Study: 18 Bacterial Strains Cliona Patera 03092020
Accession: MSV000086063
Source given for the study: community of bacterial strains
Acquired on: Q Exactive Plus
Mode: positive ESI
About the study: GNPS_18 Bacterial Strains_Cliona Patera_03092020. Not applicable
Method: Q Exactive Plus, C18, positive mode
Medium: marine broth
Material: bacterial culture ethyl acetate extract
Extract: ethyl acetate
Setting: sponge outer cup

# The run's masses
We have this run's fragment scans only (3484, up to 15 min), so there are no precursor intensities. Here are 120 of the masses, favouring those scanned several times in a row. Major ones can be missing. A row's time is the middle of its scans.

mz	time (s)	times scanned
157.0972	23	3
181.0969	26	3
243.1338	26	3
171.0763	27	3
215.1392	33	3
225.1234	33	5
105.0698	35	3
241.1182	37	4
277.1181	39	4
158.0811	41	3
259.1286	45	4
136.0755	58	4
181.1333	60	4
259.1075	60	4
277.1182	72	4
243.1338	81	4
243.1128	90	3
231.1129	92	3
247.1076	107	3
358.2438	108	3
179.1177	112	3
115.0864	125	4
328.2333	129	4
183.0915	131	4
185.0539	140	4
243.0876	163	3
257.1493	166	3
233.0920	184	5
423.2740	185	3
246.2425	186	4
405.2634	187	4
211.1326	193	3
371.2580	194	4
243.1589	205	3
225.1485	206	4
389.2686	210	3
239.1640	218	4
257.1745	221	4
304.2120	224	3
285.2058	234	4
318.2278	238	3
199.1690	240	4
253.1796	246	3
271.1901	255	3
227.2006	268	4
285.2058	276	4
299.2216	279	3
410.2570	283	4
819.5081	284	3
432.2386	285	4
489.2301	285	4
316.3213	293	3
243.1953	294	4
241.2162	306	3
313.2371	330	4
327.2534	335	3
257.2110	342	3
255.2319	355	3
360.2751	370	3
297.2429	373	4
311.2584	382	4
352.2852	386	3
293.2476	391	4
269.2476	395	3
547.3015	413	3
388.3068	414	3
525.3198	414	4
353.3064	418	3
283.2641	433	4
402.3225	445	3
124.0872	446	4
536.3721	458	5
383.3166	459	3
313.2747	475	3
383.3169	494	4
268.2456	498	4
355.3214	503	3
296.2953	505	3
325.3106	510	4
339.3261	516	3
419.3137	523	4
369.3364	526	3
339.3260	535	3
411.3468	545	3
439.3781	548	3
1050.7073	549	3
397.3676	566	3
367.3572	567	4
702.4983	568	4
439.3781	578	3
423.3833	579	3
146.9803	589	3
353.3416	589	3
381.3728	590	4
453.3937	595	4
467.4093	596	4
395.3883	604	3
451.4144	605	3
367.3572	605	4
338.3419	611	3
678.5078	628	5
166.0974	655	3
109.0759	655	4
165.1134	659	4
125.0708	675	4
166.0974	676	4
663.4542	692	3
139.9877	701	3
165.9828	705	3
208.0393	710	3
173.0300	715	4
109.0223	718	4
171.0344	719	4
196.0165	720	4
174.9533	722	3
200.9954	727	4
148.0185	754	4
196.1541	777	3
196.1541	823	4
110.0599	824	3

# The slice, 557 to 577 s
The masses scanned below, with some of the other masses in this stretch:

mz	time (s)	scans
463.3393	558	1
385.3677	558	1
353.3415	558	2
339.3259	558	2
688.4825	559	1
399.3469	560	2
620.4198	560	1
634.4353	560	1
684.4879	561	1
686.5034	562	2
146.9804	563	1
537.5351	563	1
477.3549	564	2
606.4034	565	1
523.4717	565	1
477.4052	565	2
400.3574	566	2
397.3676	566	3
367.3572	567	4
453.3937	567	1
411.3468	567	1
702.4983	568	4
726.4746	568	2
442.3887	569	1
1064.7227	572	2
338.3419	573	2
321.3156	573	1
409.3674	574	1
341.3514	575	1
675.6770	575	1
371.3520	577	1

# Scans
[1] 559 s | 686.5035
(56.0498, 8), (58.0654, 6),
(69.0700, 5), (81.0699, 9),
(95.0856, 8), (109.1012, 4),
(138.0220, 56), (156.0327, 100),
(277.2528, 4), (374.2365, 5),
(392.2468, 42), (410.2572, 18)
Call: Small ions: 95.0856 C7H11+, 81.0699 C6H9+, 58.0654 C3H8N+, 56.0498 C3H6N+.

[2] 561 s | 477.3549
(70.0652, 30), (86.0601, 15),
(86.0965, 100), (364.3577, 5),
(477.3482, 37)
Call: Small ions: 86.0965 C5H12N+, 86.0601 C4H8NO+, 70.0652 C4H8N+.

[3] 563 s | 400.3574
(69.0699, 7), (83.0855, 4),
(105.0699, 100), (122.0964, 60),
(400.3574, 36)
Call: C27H46NO+; most likely C27H45NO as [M+H]+. No structure assigned.
Fragment ions: 400.3574 C27H46NO+ (precursor); 122.0964 C8H12N+; 105.0699 C8H9+; 83.0855 C6H11+; 69.0699 C5H9+

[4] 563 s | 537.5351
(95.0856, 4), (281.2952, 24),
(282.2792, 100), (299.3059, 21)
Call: [M+H]+ of C34H68N2O2; probably N-[2-(hexadecanoylamino)ethyl]hexadecanamide, CCCCCCCCCCCCCCCC(=O)NCCNC(=O)CCCCCCCCCCCCCCC or a near isomer. Class: Fatty Acyls.
Fragment ions: 299.3059 C18H39N2O+; 282.2792 C18H36NO+; 281.2952 C18H37N2+; 95.0856 C7H11+

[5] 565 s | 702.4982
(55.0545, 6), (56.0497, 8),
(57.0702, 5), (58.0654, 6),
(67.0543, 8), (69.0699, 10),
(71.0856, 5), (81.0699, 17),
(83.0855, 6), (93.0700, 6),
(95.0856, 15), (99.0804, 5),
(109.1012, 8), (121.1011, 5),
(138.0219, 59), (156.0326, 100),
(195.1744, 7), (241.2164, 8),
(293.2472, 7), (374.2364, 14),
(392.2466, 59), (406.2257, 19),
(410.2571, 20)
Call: Ion formula probably C38H72NO8S+.
Fragment ions: 410.2571 C19H40NO6S+; 406.2257 C19H36NO6S+; 392.2466 C19H38NO5S+; 374.2364 C19H36NO4S+; 293.2472 C19H33O2+; 241.2164 C15H29O2+; 195.1744 C13H23O+; 156.0326 C3H10NO4S+; 138.0219 C3H8NO3S+; 109.1012 C8H13+; 99.0804 C6H11O+; 95.0856 C7H11+; 93.0700 C7H9+; 83.0855 C6H11+; 81.0699 C6H9+; 71.0856 C5H11+; 69.0699 C5H9+; 67.0543 C5H7+; 58.0654 C3H8N+; 57.0702 C4H9+; 56.0497 C3H6N+; 55.0545 C4H7+

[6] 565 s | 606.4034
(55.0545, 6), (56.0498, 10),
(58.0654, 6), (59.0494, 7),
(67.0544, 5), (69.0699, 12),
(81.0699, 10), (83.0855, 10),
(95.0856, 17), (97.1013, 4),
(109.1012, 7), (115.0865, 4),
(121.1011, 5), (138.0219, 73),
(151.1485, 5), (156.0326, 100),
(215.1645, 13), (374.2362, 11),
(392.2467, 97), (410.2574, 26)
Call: Small ions: 109.1012 C8H13+, 95.0856 C7H11+, 83.0855 C6H11+, 81.0699 C6H9+, 69.0699 C5H9+, 59.0494 C3H7O+, 58.0654 C3H8N+, 56.0498 C3H6N+, 55.0545 C4H7+.

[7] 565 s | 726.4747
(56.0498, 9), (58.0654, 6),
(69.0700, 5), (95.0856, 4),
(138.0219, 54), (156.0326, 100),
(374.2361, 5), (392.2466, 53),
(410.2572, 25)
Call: Small ions: 58.0654 C3H8N+, 56.0498 C3H6N+.

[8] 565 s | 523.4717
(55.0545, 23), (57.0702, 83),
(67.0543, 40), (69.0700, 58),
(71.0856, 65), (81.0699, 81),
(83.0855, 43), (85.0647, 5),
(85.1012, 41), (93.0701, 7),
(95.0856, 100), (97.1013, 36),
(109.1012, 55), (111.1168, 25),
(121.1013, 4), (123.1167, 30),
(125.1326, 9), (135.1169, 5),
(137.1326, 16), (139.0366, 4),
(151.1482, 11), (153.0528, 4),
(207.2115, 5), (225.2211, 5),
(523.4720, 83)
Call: Ion formula C33H63O4+; adduct and structure open. Class: Glycerolipids.
Fragment ions: 523.4720 C33H63O4+ (precursor); 225.2211 C15H29O+; 207.2115 C15H27+; 151.1482 C11H19+; 137.1326 C10H17+; 135.1169 C10H15+; 125.1326 C9H17+; 123.1167 C9H15+; 111.1168 C8H15+; 109.1012 C8H13+; 97.1013 C7H13+; 95.0856 C7H11+; 93.0701 C7H9+; 85.1012 C6H13+; 85.0647 C5H9O+; 83.0855 C6H11+; 81.0699 C6H9+; 71.0856 C5H11+; 69.0700 C5H9+; 67.0543 C5H7+; 57.0702 C4H9+; 55.0545 C4H7+

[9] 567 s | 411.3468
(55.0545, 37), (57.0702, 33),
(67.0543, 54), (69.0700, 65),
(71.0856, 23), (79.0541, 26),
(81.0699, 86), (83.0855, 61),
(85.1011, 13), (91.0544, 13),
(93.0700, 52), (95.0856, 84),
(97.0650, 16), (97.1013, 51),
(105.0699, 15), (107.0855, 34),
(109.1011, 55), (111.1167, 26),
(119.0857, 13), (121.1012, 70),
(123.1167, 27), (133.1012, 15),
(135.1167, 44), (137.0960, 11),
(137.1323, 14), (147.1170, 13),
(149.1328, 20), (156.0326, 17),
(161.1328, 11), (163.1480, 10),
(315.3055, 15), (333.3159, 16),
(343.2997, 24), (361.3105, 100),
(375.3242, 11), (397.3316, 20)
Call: Ion formula C25H47O4+; adduct and structure open.
Fragment ions: 397.3316 C24H45O4+ loss of CH2; 375.3242 C25H43O2+ loss of 2 H2O; 361.3105 C24H41O2+; 343.2997 C24H39O+; 333.3159 C23H41O+ loss of C2H6O3; 315.3055 C23H39+; 163.1480 C12H19+; 161.1328 C12H17+; 149.1328 C11H17+; 147.1170 C11H15+; 137.1323 C10H17+; 137.0960 C9H13O+; 135.1167 C10H15+; 133.1012 C10H13+; 123.1167 C9H15+; 119.0857 C9H11+; 111.1167 C8H15+; 109.1011 C8H13+; 107.0855 C8H11+; 105.0699 C8H9+; 97.1013 C7H13+; 97.0650 C6H9O+; 95.0856 C7H11+; 93.0700 C7H9+; 91.0544 C7H7+; 85.1011 C6H13+; 83.0855 C6H11+; 81.0699 C6H9+; 79.0541 C6H7+; 71.0856 C5H11+; 69.0700 C5H9+; 67.0543 C5H7+; 57.0702 C4H9+; 55.0545 C4H7+

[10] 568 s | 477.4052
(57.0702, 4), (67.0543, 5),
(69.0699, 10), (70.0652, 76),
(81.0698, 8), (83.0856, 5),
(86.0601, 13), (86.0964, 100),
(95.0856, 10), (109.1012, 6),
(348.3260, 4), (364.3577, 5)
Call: Ion formula C29H53N2O3+; adduct and structure open. Class: Carboxylic acids and derivatives.
Fragment ions: 364.3577 C24H46NO+; 348.3260 C23H42NO+; 109.1012 C8H13+; 95.0856 C7H11+; 86.0964 C5H12N+; 86.0601 C4H8NO+; 83.0856 C6H11+; 81.0698 C6H9+; 70.0652 C4H8N+; 69.0699 C5H9+; 67.0543 C5H7+; 57.0702 C4H9+

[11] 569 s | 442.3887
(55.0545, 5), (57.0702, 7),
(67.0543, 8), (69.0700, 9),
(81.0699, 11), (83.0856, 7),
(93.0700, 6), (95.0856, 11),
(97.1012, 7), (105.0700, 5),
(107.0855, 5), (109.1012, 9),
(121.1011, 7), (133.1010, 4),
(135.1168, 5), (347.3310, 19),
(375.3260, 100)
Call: Ion formula C26H52NO4+; adduct and structure open.
Fragment ions: 375.3260 C25H43O2+; 347.3310 C24H43O+; 135.1168 C10H15+; 133.1010 C10H13+; 109.1012 C8H13+; 107.0855 C8H11+; 105.0700 C8H9+; 97.1012 C7H13+; 95.0856 C7H11+; 93.0700 C7H9+; 83.0856 C6H11+; 81.0699 C6H9+; 69.0700 C5H9+; 67.0543 C5H7+; 57.0702 C4H9+; 55.0545 C4H7+

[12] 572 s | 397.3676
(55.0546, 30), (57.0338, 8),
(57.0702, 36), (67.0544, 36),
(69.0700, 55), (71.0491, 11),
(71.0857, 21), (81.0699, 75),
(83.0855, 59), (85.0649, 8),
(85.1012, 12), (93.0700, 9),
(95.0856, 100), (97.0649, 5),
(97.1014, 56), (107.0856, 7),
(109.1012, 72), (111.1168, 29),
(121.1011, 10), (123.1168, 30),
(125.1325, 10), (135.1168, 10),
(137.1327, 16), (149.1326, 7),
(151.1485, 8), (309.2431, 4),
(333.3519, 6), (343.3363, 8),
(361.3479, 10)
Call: Ion formula C25H49O3+; adduct and structure open.
Fragment ions: 361.3479 C25H45O+ loss of 2 H2O; 343.3363 C25H43+ loss of 3 H2O; 333.3519 C24H45+ loss of CH2O2 + H2O; 151.1485 C11H19+; 149.1326 C11H17+; 137.1327 C10H17+; 135.1168 C10H15+; 125.1325 C9H17+; 123.1168 C9H15+; 111.1168 C8H15+; 109.1012 C8H13+; 107.0856 C8H11+; 97.1014 C7H13+; 97.0649 C6H9O+; 95.0856 C7H11+; 93.0700 C7H9+; 85.1012 C6H13+; 85.0649 C5H9O+; 83.0855 C6H11+; 81.0699 C6H9+; 71.0857 C5H11+; 71.0491 C4H7O+; 69.0700 C5H9+; 67.0544 C5H7+; 57.0702 C4H9+; 57.0338 C3H5O+; 55.0546 C4H7+

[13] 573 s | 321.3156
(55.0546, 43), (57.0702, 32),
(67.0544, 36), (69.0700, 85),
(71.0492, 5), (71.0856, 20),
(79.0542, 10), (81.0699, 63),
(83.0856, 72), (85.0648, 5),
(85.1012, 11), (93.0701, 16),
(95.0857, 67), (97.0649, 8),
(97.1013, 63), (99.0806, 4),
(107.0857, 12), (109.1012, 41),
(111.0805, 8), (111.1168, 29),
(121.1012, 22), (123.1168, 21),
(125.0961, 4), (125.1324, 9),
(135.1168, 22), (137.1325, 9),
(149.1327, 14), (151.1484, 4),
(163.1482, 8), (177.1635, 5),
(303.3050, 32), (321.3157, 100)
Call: Ion formula C22H41O+; adduct and structure open. Class: Fatty Acyls.
Fragment ions: 321.3157 C22H41O+ (precursor); 303.3050 C22H39+ loss of H2O; 177.1635 C13H21+; 163.1482 C12H19+; 151.1484 C11H19+; 149.1327 C11H17+; 137.1325 C10H17+; 135.1168 C10H15+; 125.1324 C9H17+; 125.0961 C8H13O+; 123.1168 C9H15+; 111.1168 C8H15+; 111.0805 C7H11O+; 109.1012 C8H13+; 107.0857 C8H11+; 99.0806 C6H11O+; 97.1013 C7H13+; 97.0649 C6H9O+; 95.0857 C7H11+; 93.0701 C7H9+; 85.1012 C6H13+; 85.0648 C5H9O+; 83.0856 C6H11+; 81.0699 C6H9+; 79.0542 C6H7+; 71.0856 C5H11+; 71.0492 C4H7O+; 69.0700 C5H9+; 67.0544 C5H7+; 57.0702 C4H9+; 55.0546 C4H7+

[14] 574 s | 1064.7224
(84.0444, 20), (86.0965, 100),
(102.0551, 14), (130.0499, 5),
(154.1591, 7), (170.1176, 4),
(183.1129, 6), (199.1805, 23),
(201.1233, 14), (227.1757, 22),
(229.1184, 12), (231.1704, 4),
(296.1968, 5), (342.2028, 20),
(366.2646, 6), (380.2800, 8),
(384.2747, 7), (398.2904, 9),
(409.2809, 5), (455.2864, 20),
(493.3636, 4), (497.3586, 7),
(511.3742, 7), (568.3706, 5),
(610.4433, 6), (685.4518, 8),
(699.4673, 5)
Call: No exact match. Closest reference: Surfactin D, CC(C)CCCCCCCCCCC1CC(=O)NC(CCC(=O)O)C(=O)NC(CC(C)C)C(=O)NC(CC(C)C)C(=O)NC(C(C)C)C(=O)NC(CC(=O)O)C(=O)NC(CC(C)C)C(=O)NC(CC(C)C)C(=O)O1 ([M+H]+ 1050.7061), shifted by +14.0157 (+CH2). Ion C55H98N7O13+, neutral C55H97N7O13. Reads as one more CH2 (methylated form or homolog).
Fragment ions: 296.1968 C15H26N3O3+; 229.1184 C10H17N2O4+; 227.1757 C12H23N2O2+; 201.1233 C9H17N2O3+; 199.1805 C11H23N2O+; 183.1129 C9H15N2O2+; 170.1176 C9H16NO2+; 154.1591 C10H20N+; 130.0499 C5H8NO3+; 102.0551 C4H8NO2+; 86.0965 C5H12N+; 84.0444 C4H6NO+

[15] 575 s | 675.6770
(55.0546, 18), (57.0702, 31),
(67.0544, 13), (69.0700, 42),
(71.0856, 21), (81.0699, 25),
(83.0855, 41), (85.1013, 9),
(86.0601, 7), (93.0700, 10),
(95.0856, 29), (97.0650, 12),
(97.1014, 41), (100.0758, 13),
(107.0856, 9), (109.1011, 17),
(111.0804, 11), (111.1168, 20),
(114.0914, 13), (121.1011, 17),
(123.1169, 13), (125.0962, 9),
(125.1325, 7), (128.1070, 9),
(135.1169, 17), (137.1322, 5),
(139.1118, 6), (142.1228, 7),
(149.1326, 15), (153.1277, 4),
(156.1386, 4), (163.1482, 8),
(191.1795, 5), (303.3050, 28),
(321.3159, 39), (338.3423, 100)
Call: Ion formula C44H87N2O2+; adduct and structure open.
Fragment ions: 338.3423 C22H44NO+; 321.3159 C22H41O+; 303.3050 C22H39+; 191.1795 C14H23+; 163.1482 C12H19+; 156.1386 C9H18NO+; 153.1277 C10H17O+; 149.1326 C11H17+; 142.1228 C8H16NO+; 139.1118 C9H15O+; 137.1322 C10H17+; 135.1169 C10H15+; 128.1070 C7H14NO+; 125.1325 C9H17+; 125.0962 C8H13O+; 123.1169 C9H15+; 114.0914 C6H12NO+; 111.1168 C8H15+; 111.0804 C7H11O+; 109.1011 C8H13+; 107.0856 C8H11+; 100.0758 C5H10NO+; 97.1014 C7H13+; 97.0650 C6H9O+; 95.0856 C7H11+; 93.0700 C7H9+; 86.0601 C4H8NO+; 85.1013 C6H13+; 83.0855 C6H11+; 81.0699 C6H9+; 71.0856 C5H11+; 69.0700 C5H9+; 67.0544 C5H7+; 57.0702 C4H9+; 55.0546 C4H7+

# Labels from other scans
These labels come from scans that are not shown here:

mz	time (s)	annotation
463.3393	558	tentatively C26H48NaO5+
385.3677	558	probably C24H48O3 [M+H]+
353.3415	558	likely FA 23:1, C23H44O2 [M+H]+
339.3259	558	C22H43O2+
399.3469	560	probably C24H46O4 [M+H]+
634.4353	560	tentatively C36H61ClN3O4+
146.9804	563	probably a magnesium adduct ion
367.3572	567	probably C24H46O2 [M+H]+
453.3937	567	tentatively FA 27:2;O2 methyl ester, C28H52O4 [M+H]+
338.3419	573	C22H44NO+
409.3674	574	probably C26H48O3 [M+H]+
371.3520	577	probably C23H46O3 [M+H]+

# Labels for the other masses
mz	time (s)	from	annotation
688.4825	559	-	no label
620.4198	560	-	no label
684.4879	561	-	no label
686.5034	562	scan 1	no label
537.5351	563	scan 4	likely N-[2-(hexadecanoylamino)ethyl]hexadecanamide or an isomer, C34H68N2O2 [M+H]+, usually a lab contaminant
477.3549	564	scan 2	no label
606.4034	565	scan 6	no label
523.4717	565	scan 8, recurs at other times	C33H63O4+ (perhaps background, or a peak's tail)
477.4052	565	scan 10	C29H53N2O3+
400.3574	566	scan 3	probably C27H45NO [M+H]+
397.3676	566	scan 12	C25H49O3+
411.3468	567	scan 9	C25H47O4+
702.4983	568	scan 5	tentatively C38H72NO8S+
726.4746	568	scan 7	no label
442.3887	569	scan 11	C26H52NO4+
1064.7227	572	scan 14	probably C55H97N7O13 [M+H]+
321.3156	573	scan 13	C22H41O+
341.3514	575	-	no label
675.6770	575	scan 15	C44H87N2O2+